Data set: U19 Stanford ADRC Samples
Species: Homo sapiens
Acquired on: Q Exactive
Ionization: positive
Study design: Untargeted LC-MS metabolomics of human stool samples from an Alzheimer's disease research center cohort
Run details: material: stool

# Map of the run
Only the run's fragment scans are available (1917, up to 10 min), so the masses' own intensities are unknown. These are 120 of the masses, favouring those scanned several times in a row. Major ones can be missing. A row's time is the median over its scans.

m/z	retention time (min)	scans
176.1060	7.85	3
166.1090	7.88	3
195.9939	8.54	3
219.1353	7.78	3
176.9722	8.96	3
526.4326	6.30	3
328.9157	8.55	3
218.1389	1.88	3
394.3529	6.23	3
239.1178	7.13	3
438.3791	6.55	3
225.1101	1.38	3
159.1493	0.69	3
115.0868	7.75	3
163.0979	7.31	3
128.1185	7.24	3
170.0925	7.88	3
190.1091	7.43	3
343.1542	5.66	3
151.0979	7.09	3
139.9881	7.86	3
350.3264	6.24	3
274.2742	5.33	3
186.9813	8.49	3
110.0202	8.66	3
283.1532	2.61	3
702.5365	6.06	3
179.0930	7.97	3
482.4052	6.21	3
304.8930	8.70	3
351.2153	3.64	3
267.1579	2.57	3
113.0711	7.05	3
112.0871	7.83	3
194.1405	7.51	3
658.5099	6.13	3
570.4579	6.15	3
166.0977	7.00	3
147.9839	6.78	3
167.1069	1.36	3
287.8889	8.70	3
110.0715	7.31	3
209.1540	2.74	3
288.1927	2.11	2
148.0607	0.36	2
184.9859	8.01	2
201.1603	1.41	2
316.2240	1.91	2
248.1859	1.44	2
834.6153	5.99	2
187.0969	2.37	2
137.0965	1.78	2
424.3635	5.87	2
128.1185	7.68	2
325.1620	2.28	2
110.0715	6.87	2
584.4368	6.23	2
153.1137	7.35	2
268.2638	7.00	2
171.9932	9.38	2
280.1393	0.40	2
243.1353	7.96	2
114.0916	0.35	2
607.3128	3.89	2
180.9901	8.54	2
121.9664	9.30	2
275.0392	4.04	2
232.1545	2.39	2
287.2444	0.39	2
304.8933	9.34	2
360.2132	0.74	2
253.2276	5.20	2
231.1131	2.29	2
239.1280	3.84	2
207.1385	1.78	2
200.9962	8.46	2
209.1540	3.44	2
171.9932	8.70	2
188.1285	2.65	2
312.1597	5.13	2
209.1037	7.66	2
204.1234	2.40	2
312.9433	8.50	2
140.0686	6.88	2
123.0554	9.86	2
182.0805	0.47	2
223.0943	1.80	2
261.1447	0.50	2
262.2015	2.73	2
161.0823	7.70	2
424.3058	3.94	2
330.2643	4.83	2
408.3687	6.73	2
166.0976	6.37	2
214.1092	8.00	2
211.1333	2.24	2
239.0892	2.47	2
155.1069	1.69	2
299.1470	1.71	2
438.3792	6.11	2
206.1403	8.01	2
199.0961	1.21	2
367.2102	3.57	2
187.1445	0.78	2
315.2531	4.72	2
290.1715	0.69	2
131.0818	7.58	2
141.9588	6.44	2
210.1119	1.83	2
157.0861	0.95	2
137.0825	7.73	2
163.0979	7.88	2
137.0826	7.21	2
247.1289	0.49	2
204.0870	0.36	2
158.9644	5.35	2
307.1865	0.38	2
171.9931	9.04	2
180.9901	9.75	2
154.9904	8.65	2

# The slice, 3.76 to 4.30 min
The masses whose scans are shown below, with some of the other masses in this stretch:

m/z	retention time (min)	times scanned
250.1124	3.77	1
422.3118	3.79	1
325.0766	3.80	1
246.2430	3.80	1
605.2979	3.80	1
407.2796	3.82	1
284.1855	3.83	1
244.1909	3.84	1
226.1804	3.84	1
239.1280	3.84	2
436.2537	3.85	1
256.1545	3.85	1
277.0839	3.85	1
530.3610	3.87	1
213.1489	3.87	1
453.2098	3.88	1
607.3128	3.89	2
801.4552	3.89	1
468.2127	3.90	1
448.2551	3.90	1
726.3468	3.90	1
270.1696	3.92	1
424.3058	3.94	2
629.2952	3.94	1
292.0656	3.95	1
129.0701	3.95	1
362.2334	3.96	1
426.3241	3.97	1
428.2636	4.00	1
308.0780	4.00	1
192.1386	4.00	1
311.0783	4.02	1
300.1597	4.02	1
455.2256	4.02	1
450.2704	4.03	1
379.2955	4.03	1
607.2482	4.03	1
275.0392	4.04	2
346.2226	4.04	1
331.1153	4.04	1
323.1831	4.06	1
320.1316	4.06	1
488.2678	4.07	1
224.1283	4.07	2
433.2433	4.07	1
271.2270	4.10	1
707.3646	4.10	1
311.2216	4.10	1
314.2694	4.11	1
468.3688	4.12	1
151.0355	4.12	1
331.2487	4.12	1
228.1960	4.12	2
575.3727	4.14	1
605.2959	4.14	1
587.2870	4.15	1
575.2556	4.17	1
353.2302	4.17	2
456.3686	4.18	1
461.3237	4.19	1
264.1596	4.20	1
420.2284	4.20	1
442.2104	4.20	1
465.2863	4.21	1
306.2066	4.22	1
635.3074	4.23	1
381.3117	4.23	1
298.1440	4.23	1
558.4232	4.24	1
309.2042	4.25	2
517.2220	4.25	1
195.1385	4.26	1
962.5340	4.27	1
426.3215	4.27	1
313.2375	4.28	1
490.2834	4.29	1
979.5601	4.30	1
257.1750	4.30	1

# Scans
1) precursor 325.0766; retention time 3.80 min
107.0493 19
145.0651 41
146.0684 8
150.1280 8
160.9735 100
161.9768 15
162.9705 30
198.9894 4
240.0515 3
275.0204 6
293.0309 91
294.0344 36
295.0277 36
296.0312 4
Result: Fragments with one fitting formula: 107.0493 C7H7O+.

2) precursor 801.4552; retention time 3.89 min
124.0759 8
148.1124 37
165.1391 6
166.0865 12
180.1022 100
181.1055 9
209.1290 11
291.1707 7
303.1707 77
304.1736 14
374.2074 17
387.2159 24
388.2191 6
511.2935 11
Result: Fragments with one fitting formula: 165.1391 C10H17N2+, 148.1124 C10H14N+, 124.0759 C7H10NO+.

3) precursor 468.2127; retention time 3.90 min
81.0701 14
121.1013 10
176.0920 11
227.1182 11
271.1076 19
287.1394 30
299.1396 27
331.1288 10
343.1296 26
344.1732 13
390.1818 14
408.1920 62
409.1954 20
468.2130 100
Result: C25H30N3O6+; most likely C25H29N3O6 as [M+H]+. No structure assigned. (p = 0.92). Likely class: Tetrapyrroles and derivatives.
Annotated peaks:
- 81.0701 C6H9+
- 121.1013 C9H13+
- 176.0920 C7H14NO4+
- 227.1182 C14H15N2O+
- 271.1076 C15H15N2O3+
- 287.1394 C16H19N2O3+
- 299.1396 C17H19N2O3+
- 331.1288 C17H19N2O5+
- 343.1296 C18H19N2O5+
- 344.1732 C19H24N2O4+•
- 390.1818 C23H24N3O3+
- 408.1920 C23H26N3O4+
- 468.2130 precursor

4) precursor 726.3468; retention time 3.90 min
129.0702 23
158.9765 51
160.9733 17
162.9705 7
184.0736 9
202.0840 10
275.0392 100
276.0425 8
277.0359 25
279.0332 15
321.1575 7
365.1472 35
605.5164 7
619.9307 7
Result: Fragments with one fitting formula: 129.0702 C10H9+.

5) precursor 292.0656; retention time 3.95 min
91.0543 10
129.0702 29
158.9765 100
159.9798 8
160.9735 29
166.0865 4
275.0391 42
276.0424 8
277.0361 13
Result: Ion formula C16H16Cl2N+; adduct and structure open. (p = 0.99). Likely class: Tetralins.
Annotated peaks:
- 91.0543 C7H7+
- 129.0702 C10H9+
- 158.9765 C7H5Cl2+
- 275.0391 C16H13Cl2+

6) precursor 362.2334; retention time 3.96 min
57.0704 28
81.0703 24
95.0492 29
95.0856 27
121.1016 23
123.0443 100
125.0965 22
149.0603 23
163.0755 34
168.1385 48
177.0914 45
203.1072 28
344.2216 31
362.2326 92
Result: C21H32NO4+; most likely C21H31NO4 as [M+H]+. No structure assigned. (p = 0.79).
Annotated peaks:
- 57.0704 C4H9+
- 81.0703 C6H9+
- 95.0492 C6H7O+
- 95.0856 C7H11+
- 121.1016 C9H13+
- 123.0443 C7H7O2+
- 125.0965 C8H13O+
- 149.0603 C9H9O2+
- 163.0755 C10H11O2+
- 168.1385 C10H18NO+
- 177.0914 C11H13O2+
- 203.1072 C13H15O2+
- 344.2216 C21H30NO3+
- 362.2326 precursor

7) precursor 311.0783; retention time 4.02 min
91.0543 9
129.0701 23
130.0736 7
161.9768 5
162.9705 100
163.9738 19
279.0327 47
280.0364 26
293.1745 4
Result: Neutral losses: CH5N to 280.0364. Fragments with one fitting formula: 129.0701 C10H9+, 91.0543 C7H7+.

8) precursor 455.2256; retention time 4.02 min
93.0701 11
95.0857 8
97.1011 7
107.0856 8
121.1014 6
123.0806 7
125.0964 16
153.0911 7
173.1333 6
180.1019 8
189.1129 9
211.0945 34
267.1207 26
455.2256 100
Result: Best ion formula, uncertain: C21H36NaO9+.
Annotated peaks:
- 93.0701 C7H9+
- 95.0857 C7H11+
- 97.1011 C7H13+
- 107.0856 C8H11+
- 121.1014 C9H13+
- 123.0806 C8H11O+
- 125.0964 C8H13O+
- 153.0911 C9H13O2+
- 173.1333 C13H17+
- 189.1129 C9H17O4+
- 211.0945 C9H16NaO4+
- 267.1207 C12H20NaO5+
- 455.2256 precursor

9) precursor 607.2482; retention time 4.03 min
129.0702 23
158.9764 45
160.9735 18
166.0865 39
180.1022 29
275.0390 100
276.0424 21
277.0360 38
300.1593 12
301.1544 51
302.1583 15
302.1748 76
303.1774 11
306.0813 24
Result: Fragments with one fitting formula: 129.0702 C10H9+.

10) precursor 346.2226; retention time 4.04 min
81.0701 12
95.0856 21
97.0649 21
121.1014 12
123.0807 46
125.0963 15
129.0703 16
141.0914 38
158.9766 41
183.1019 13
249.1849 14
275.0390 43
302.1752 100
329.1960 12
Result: C17H32NO6+; most likely C17H28O6 as [M+NH4]+. No structure assigned. A better scan would help confirm this. (p = 0.85).
Annotated peaks:
- 81.0701 C6H9+
- 95.0856 C7H11+
- 97.0649 C6H9O+
- 121.1014 C9H13+
- 123.0807 C8H11O+
- 125.0963 C8H13O+
- 129.0703 C10H9+
- 141.0914 C8H13O2+
- 183.1019 C10H15O3+
- 249.1849 C16H25O2+
- 329.1960 C17H29O6+

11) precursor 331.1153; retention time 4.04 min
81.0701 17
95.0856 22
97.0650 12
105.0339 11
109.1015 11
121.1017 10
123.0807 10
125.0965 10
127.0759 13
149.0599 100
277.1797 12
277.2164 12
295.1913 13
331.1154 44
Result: Best ion formula, uncertain: C16H20NaO6+. (p = 0.61).
Annotated peaks:
- 81.0701 C6H9+
- 95.0856 C7H11+
- 97.0650 C6H9O+
- 105.0339 C7H5O+
- 109.1015 C8H13+
- 121.1017 C9H13+
- 123.0807 C8H11O+
- 125.0965 C8H13O+
- 127.0759 C7H11O2+
- 149.0599 C9H9O2+
- 331.1154 precursor

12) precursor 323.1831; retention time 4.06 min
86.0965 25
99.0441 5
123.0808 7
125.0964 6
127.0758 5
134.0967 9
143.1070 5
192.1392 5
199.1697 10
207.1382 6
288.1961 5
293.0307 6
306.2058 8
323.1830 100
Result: Fragments with one fitting formula: 143.1070 C8H15O2+, 134.0967 C9H12N+, 127.0758 C7H11O2+, 125.0964 C8H13O+, 123.0808 C8H11O+, 99.0441 C5H7O2+, 86.0965 C5H12N+. Often a marker: 86.0965 (leucine or isoleucine immonium); isomers are possible.

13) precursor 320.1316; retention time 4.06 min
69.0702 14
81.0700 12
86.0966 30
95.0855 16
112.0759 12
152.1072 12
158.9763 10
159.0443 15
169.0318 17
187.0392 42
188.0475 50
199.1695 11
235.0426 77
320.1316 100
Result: C17H22NO3S+; most likely C17H21NO3S as [M+H]+. No structure assigned. (p = 0.93).
Annotated peaks:
- 69.0702 C5H9+
- 81.0700 C6H9+
- 86.0966 C5H12N+
- 95.0855 C7H11+
- 112.0759 C6H10NO+
- 152.1072 C9H14NO+
- 159.0443 C10H7O2+
- 169.0318 C8H9O2S+
- 187.0392 C11H7O3+
- 188.0475 C11H8O3+•
- 235.0426 C12H11O3S+
- 320.1316 precursor

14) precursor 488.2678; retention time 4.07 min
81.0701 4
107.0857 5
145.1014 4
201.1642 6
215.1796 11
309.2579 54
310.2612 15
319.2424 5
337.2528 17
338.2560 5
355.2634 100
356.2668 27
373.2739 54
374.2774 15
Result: C24H42NO7S+; most likely C24H38O7S as [M+NH4]+. No structure assigned.

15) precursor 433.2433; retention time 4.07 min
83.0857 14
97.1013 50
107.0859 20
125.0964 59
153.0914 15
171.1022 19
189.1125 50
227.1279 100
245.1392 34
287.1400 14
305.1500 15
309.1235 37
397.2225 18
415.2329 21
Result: Best ion formula, uncertain: C21H37O9+.
Annotated peaks:
- 83.0857 C6H11+
- 97.1013 C7H13+
- 107.0859 C8H11+
- 125.0964 C8H13O+
- 153.0914 C9H13O2+
- 171.1022 C9H15O3+
- 189.1125 C9H17O4+
- 227.1279 C12H19O4+
- 245.1392 C12H21O5+
- 397.2225 C21H33O7+
- 415.2329 C21H35O8+

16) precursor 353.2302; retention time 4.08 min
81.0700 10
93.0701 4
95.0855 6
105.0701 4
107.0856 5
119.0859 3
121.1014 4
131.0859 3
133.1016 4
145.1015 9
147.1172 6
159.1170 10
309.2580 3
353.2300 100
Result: Best ion formula, uncertain: C18H34NaO5+. (p = 0.76).
Annotated peaks:
- 81.0700 C6H9+
- 93.0701 C7H9+
- 95.0855 C7H11+
- 105.0701 C8H9+
- 107.0856 C8H11+
- 119.0859 C9H11+
- 121.1014 C9H13+
- 131.0859 C10H11+
- 133.1016 C10H13+
- 145.1015 C11H13+
- 147.1172 C11H15+
- 159.1170 C12H15+
- 353.2300 precursor

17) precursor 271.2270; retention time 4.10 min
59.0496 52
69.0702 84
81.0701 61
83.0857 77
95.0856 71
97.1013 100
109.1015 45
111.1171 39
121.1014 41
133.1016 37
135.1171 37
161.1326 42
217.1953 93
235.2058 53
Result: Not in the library, but it fragments like 16-hydroxypalmitic acid (O=C(O)CCCCCCCCCCCCCCCO) offset by -2.0157 = -H2. Likely C16H30O3, observed as [M+H]+. Likely change: two fewer hydrogens (one more ring or double bond). The formula is firmer than the structure.
Annotated peaks:
- 69.0702 C5H9+
- 81.0701 C6H9+
- 83.0857 C6H11+
- 95.0856 C7H11+
- 97.1013 C7H13+
- 109.1015 C8H13+
- 111.1171 C8H15+
- 121.1014 C9H13+
- 133.1016 C10H13+
- 135.1171 C10H15+
- 217.1953 C16H25+
- 235.2058 C16H27O+

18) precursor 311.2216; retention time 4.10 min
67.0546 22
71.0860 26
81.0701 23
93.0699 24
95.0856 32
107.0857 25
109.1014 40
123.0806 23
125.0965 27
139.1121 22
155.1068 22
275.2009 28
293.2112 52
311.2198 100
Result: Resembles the [M+H-H2O]+ spectrum of 8-hydroxy-8-(3-octyloxiran-2-yl)octanoic acid (CCCCCCCCC1OC1C(O)CCCCCCC(=O)O, m/z 297.2424); the precursor differs by +O -H2. Ion formula C18H31O4+. Treat the relationship as a lead only.
Annotated peaks:
- 67.0546 C5H7+
- 71.0860 C5H11+
- 81.0701 C6H9+
- 93.0699 C7H9+
- 95.0856 C7H11+
- 107.0857 C8H11+
- 109.1014 C8H13+
- 123.0806 C8H11O+
- 125.0965 C8H13O+
- 155.1068 C9H15O2+
- 275.2009 C18H27O2+
- 293.2112 C18H29O3+
- 311.2198 precursor

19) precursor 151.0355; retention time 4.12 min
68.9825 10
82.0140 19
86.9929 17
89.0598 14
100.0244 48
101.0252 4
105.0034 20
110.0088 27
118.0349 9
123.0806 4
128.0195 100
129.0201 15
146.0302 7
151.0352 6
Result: Likely magnesium adduct ion: MgC5H7N2O2+. (p = 0.79)

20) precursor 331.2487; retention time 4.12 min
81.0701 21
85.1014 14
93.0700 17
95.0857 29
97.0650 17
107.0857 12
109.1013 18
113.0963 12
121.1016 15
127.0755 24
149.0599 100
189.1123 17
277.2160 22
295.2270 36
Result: Best ion formula, uncertain: C18H35O5+. (p = 0.77).
Annotated peaks:
- 81.0701 C6H9+
- 85.1014 C6H13+
- 93.0700 C7H9+
- 95.0857 C7H11+
- 97.0650 C6H9O+
- 107.0857 C8H11+
- 109.1013 C8H13+
- 113.0963 C7H13O+
- 121.1016 C9H13+
- 127.0755 C7H11O2+
- 149.0599 C9H9O2+
- 189.1123 C9H17O4+
- 277.2160 C18H29O2+
- 295.2270 C18H31O3+

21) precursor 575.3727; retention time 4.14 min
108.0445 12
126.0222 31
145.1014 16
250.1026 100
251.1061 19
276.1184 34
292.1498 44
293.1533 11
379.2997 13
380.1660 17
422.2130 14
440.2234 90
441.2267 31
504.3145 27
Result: [M+NH4]+ of C29H51NO7S; a weak lead is CC(CCCC(C)C1CCC2C3C(O)CC4CC(O)CCC4(C)C3CC(O)C12C)C(=O)NCCS(=O)(=O)O or something close to it. (p = 0.51). Likely class: Steroids and steroid derivatives. A better scan would help confirm this.
Structure candidates for C29H51NO7S [M+NH4]+, most likely first:
- 22% CC(CCCC(C)C1CCC2C3C(O)CC4CC(O)CCC4(C)C3CC(O)C12C)C(=O)NCCS(=O)(=O)O
- 3% CC(CCCC(C)C1CCC2C3C(O)CC4CC(O)CC(O)C4(C)C3CCC12C)C(=O)NCCS(=O)(=O)O
- 75% something else
Annotated peaks:
- 108.0445 C6H6NO+
- 126.0222 C2H8NO3S+
- 145.1014 C11H13+
- 250.1026 C14H18O2S+•
- 276.1184 C16H20O2S+•
- 292.1498 C17H24O2S+•
- 504.3145 C29H46NO4S+

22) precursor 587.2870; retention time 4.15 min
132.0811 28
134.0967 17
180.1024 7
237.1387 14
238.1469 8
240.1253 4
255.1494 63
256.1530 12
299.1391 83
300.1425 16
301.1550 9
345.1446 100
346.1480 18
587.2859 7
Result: C33H39N4O6+; most likely C33H38N4O6 as [M+H]+. No structure assigned. (p = 0.83). Likely class: Tetrapyrroles and derivatives.
Annotated peaks:
- 132.0811 C9H10N+
- 134.0967 C9H12N+
- 180.1024 C10H14NO2+
- 237.1387 C16H17N2+
- 255.1494 C16H19N2O+
- 299.1391 C17H19N2O3+
- 301.1550 C17H21N2O3+
- 345.1446 C18H21N2O5+
- 587.2859 precursor

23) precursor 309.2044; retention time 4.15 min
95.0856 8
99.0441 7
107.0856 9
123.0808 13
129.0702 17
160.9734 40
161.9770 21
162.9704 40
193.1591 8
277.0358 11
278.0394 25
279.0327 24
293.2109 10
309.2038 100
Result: Ion formula C16H30NaO4+; adduct and structure open. This ion alone may not settle the call. Much of the strong signal is not assigned to this ion.

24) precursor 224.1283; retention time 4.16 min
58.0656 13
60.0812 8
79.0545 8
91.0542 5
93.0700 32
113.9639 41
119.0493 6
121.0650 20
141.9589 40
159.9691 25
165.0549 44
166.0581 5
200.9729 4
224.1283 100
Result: Best ion formula, uncertain: C12H18NO3+. (p = 0.85).
Annotated peaks:
- 58.0656 C3H8N+
- 60.0812 C3H10N+
- 79.0545 C6H7+
- 91.0542 C7H7+
- 93.0700 C7H9+
- 119.0493 C8H7O+
- 121.0650 C8H9O+
- 165.0549 C9H9O3+
- 224.1283 precursor

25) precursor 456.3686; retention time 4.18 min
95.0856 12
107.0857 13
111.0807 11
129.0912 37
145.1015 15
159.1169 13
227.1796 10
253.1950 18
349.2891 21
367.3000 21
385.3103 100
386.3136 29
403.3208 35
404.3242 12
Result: [M+NH4]+ of C26H46O5; a weak lead is CC(O)C(O)CCC(C)C1CCC2C3C(O)CC4CC(O)CCC4(C)C3CC(O)C12C or something close to it. (p = 0.52). Likely class: Steroids and steroid derivatives.
Structure candidates for C26H46O5 [M+NH4]+, most likely first:
- 22% CC(O)C(O)CCC(C)C1CCC2C3C(O)CC4CC(O)CCC4(C)C3CC(O)C12C
- 13% CC(CCC(O)CCO)C1CCC2C3C(O)CC4CC(O)CCC4(C)C3CC(O)C12C
- 65% something else
Annotated peaks:
- 95.0856 C7H11+
- 107.0857 C8H11+
- 111.0807 C7H11O+
- 129.0912 C7H13O2+
- 145.1015 C11H13+
- 159.1169 C12H15+
- 227.1796 C17H23+
- 367.3000 C26H39O+
- 385.3103 C26H41O2+
- 403.3208 C26H43O3+

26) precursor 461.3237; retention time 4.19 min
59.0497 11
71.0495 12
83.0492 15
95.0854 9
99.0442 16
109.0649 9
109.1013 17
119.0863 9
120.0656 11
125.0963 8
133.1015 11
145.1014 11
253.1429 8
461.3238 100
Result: Appears at about the same time as scan 25, and the two masses fit one molecule, C26H46O5, as [M+NH4]+ there and [M+Na]+ here. Going by this scan only: [M+Na]+ of C26H46O5; a weak lead is CC(CCC(O)CCO)C1CCC2C3C(O)CC4CC(O)CCC4(C)C3CC(O)C12C or something close to it. This ion alone may not settle the call. (p = 0.57).
Annotated peaks:
- 59.0497 C3H7O+
- 71.0495 C4H7O+
- 83.0492 C5H7O+
- 95.0854 C7H11+
- 99.0442 C5H7O2+
- 109.0649 C7H9O+
- 109.1013 C8H13+
- 119.0863 C9H11+
- 125.0963 C8H13O+
- 133.1015 C10H13+
- 145.1014 C11H13+
- 253.1429 C14H21O4+
- 461.3238 precursor

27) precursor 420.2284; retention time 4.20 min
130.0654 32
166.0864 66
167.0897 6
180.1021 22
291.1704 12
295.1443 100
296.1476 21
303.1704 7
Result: Best ion formula, uncertain: C25H30N3O3+. (p = 0.61).
Annotated peaks:
- 130.0654 C9H8N+
- 166.0864 C9H12NO2+
- 180.1021 C10H14NO2+
- 291.1704 C16H23N2O3+
- 295.1443 C18H19N2O2+
- 303.1704 C17H23N2O3+

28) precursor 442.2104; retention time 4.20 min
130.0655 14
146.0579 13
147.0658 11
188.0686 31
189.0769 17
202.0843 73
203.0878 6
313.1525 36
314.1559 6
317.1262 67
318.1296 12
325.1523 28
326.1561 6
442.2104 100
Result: C25H29N3NaO3+; most likely C25H29N3O3 as [M+Na]+. No structure assigned. (p = 0.78).
Annotated peaks:
- 130.0655 C9H8N+
- 146.0579 C7H9NNaO+
- 188.0686 C9H11NNaO2+
- 189.0769 C9H12NNaO2+•
- 202.0843 C10H13NNaO2+
- 313.1525 C16H22N2NaO3+
- 317.1262 C18H18N2NaO2+
- 325.1523 C17H22N2NaO3+
- 442.2104 precursor

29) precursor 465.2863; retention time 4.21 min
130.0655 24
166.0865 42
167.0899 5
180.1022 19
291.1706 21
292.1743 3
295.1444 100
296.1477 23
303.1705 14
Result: Fragments with one fitting formula: 130.0655 C9H8N+. Often a marker: 130.0655 (indole methylene); isomers are possible. Tentative formulas, best first: C27H37N4O3+ 0.26.

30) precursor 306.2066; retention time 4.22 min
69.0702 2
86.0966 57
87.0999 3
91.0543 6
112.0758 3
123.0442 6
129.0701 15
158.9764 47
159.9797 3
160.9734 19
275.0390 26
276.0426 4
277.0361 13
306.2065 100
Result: C18H28NO3+; most likely C18H27NO3 as [M+H]+. No structure assigned.

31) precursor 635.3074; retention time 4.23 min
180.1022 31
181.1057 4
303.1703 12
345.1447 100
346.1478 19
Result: C34H43N4O8+; most likely C34H42N4O8 as [M+H]+. No structure assigned. (p = 0.86). Likely class: Tetrapyrroles and derivatives.
Annotated peaks:
- 180.1022 C10H14NO2+
- 303.1703 C17H23N2O3+
- 345.1447 C18H21N2O5+

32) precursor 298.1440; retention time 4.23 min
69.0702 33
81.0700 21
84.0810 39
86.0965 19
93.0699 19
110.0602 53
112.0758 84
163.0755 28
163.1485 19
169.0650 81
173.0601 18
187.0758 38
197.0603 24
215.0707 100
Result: C18H20NO3+; most likely C18H19NO3 as [M+H]+. No structure assigned. (p = 0.74).
Structure candidates for C18H19NO3 [M+H]+, most likely first:
- 19% O=C(C=CC=CC=Cc1ccc(O)c(O)c1)N1C=CCCC1 (in silico)
- 81% something else
Annotated peaks:
- 69.0702 C5H9+
- 81.0700 C6H9+
- 84.0810 C5H10N+
- 86.0965 C5H12N+
- 93.0699 C7H9+
- 110.0602 C6H8NO+
- 112.0758 C6H10NO+
- 163.0755 C10H11O2+
- 169.0650 C12H9O+
- 173.0601 C11H9O2+
- 187.0758 C12H11O2+
- 197.0603 C13H9O2+
- 215.0707 C13H11O3+

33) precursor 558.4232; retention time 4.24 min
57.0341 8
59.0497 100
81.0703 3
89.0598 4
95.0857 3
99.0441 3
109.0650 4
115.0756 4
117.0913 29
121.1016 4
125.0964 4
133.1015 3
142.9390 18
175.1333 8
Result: Likely PPG (9), CC(O)COC(C)COC(C)COC(C)COC(C)COC(C)COC(C)COC(C)COC(C)CO (C27H56O10, [M+NH4]+). (p = 0.88).
Structure candidates for C27H56O10 [M+NH4]+, most likely first:
- 88% PPG (9), CC(O)COC(C)COC(C)COC(C)COC(C)COC(C)COC(C)COC(C)COC(C)CO
- 12% something else
Annotated peaks:
- 57.0341 C3H5O+
- 59.0497 C3H7O+
- 89.0598 C4H9O2+ from *COC(C)CO
- 115.0756 C6H11O2+
- 117.0913 C6H13O2+
- 121.1016 C9H13+
- 125.0964 C8H13O+
- 175.1333 C9H19O3+

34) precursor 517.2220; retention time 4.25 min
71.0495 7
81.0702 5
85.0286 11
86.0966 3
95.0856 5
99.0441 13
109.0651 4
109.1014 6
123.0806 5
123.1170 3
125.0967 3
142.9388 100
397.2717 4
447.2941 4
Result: Fragments with one fitting formula: 109.1014 C8H13+, 99.0441 C5H7O2+, 95.0856 C7H11+, 85.0286 C4H5O2+, 81.0702 C6H9+, 71.0495 C4H7O+.

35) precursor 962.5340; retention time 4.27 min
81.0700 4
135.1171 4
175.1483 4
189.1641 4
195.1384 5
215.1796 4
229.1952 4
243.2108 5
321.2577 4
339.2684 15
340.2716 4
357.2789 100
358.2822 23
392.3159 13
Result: [2M+NH4]+ of C24H40O7S; probably CC(CCC(=O)O)C1CCC2C3CCC4CC(OS(=O)(=O)O)CCC4(C)C3CC(O)C12C or a near isomer. (p = 0.77). Likely class: Steroids and steroid derivatives. This ion alone may not settle the call.
Annotated peaks:
- 175.1483 C13H19+
- 195.1384 C12H19O2+
- 215.1796 C16H23+
- 243.2108 C18H27+
- 321.2577 C24H33+
- 339.2684 C24H35O+
- 357.2789 C24H37O2+
- 392.3159 C24H42NO3+

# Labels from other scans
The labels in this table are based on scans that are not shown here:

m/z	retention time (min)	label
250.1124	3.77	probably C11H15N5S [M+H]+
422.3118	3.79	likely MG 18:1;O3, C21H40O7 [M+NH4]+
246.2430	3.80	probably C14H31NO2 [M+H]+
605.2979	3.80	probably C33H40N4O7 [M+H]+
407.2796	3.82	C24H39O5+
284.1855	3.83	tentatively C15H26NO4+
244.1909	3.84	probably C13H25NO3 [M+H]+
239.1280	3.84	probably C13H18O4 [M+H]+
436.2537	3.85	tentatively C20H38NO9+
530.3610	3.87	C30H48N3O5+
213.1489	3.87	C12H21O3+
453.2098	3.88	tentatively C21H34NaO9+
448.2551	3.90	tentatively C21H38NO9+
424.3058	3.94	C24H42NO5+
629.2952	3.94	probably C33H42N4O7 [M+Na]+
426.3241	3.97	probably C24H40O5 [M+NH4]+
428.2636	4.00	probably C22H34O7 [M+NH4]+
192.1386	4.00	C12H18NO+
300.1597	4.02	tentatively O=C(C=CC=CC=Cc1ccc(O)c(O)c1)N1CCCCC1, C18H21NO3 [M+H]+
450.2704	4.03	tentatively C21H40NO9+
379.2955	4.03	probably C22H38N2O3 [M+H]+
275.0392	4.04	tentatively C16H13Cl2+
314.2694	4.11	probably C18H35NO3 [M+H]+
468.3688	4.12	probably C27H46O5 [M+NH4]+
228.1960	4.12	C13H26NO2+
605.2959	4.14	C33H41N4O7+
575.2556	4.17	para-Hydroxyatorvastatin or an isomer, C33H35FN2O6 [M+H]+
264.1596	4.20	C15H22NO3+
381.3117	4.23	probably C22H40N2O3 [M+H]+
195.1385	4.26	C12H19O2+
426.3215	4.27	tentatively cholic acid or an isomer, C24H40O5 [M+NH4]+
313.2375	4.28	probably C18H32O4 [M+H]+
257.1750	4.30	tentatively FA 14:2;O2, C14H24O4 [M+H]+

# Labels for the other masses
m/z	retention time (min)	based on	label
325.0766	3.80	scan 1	unknown
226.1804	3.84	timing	probably [M+H-H2O]+ of the molecule that gives 244.1909 (C13H25NO3)
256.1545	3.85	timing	probably [M+NH4]+ of the molecule that gives 239.1280 (C13H18O4)
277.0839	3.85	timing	probably [M+K]+ of the molecule that gives 239.1280 (C13H18O4)
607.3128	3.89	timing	probably [M+H]+ of the molecule that gives 629.2952 (C33H42N4O7)
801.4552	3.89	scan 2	unknown
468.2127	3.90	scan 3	probably C25H29N3O6 [M+H]+
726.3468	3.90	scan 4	unknown
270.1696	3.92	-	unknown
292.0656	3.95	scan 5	C16H16Cl2N+
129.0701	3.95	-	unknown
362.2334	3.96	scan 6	probably C21H31NO4 [M+H]+
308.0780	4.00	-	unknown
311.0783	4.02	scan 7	unknown
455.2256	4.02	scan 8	tentatively C21H36NaO9+
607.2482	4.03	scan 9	unknown
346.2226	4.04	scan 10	probably C17H28O6 [M+NH4]+
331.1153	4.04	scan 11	tentatively C16H20NaO6+
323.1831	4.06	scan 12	unknown
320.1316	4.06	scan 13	probably C17H21NO3S [M+H]+
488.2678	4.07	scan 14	probably C24H38O7S [M+NH4]+
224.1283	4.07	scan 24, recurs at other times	tentatively C12H18NO3+ (perhaps background, or a peak's tail)
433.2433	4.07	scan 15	tentatively C21H37O9+
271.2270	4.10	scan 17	probably C16H30O3 [M+H]+
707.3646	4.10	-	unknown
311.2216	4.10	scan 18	C18H31O4+
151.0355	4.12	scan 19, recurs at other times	probably a magnesium adduct ion (perhaps background, or a peak's tail)
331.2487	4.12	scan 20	tentatively C18H35O5+
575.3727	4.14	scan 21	tentatively CC(CCCC(C)C1CCC2C3C(O)CC4CC(O)CCC4(C)C3CC(O)C12C)C(=O)NCCS(=O)(=O)O or an isomer, C29H51NO7S [M+NH4]+
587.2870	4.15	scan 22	probably C33H38N4O6 [M+H]+
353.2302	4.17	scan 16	tentatively C18H34NaO5+
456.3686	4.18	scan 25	tentatively CC(O)C(O)CCC(C)C1CCC2C3C(O)CC4CC(O)CCC4(C)C3CC(O)C12C or an isomer, C26H46O5 [M+NH4]+
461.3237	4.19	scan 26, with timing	tentatively CC(CCC(O)CCO)C1CCC2C3C(O)CC4CC(O)CCC4(C)C3CC(O)C12C or an isomer, C26H46O5 [M+Na]+, though it may just be [M+Na]+ of the molecule that gives 456.3686 (C26H46O5)
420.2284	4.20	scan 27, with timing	probably [M+H]+ of the molecule that gives 442.2104 (C25H29N3O3)
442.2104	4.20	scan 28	probably C25H29N3O3 [M+Na]+
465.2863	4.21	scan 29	unknown
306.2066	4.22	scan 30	probably C18H27NO3 [M+H]+
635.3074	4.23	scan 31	probably C34H42N4O8 [M+H]+
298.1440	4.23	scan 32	probably C18H19NO3 [M+H]+
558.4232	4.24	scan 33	likely PPG (9), C27H56O10 [M+NH4]+, usually a lab contaminant
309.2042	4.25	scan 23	probably C16H30NaO4+ (the spectrum may be mixed)
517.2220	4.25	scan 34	unknown
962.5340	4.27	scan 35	likely CC(CCC(=O)O)C1CCC2C3CCC4CC(OS(=O)(=O)O)CCC4(C)C3CC(O)C12C or an isomer, C24H40O7S [2M+NH4]+
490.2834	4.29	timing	probably [M+NH4]+ of the molecule that gives 962.5340 (C24H40O7S)
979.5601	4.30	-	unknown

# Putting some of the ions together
- At 3.84 min, 2 masses probably come from one molecule, C13H25NO3: 244.1909 [M+H]+ and 226.1804 [M+H-H2O]+.
- At 3.84 min, 3 masses probably come from one molecule, C13H18O4: 239.1280 [M+H]+, 256.1545 [M+NH4]+ and 277.0839 [M+K]+.
- At 3.94 min, 2 masses probably come from one molecule, C33H42N4O7: 629.2952 [M+Na]+ and 607.3128 [M+H]+.
- At 4.20 min, 2 masses probably come from one molecule, C25H29N3O3: 442.2104 [M+Na]+ and 420.2284 [M+H]+.
- At 4.27 min, 2 masses probably come from one molecule, likely CC(CCC(=O)O)C1CCC2C3CCC4CC(OS(=O)(=O)O)CCC4(C)C3CC(O)C12C or an isomer (C24H40O7S): 962.5340 [2M+NH4]+ and 490.2834 [M+NH4]+.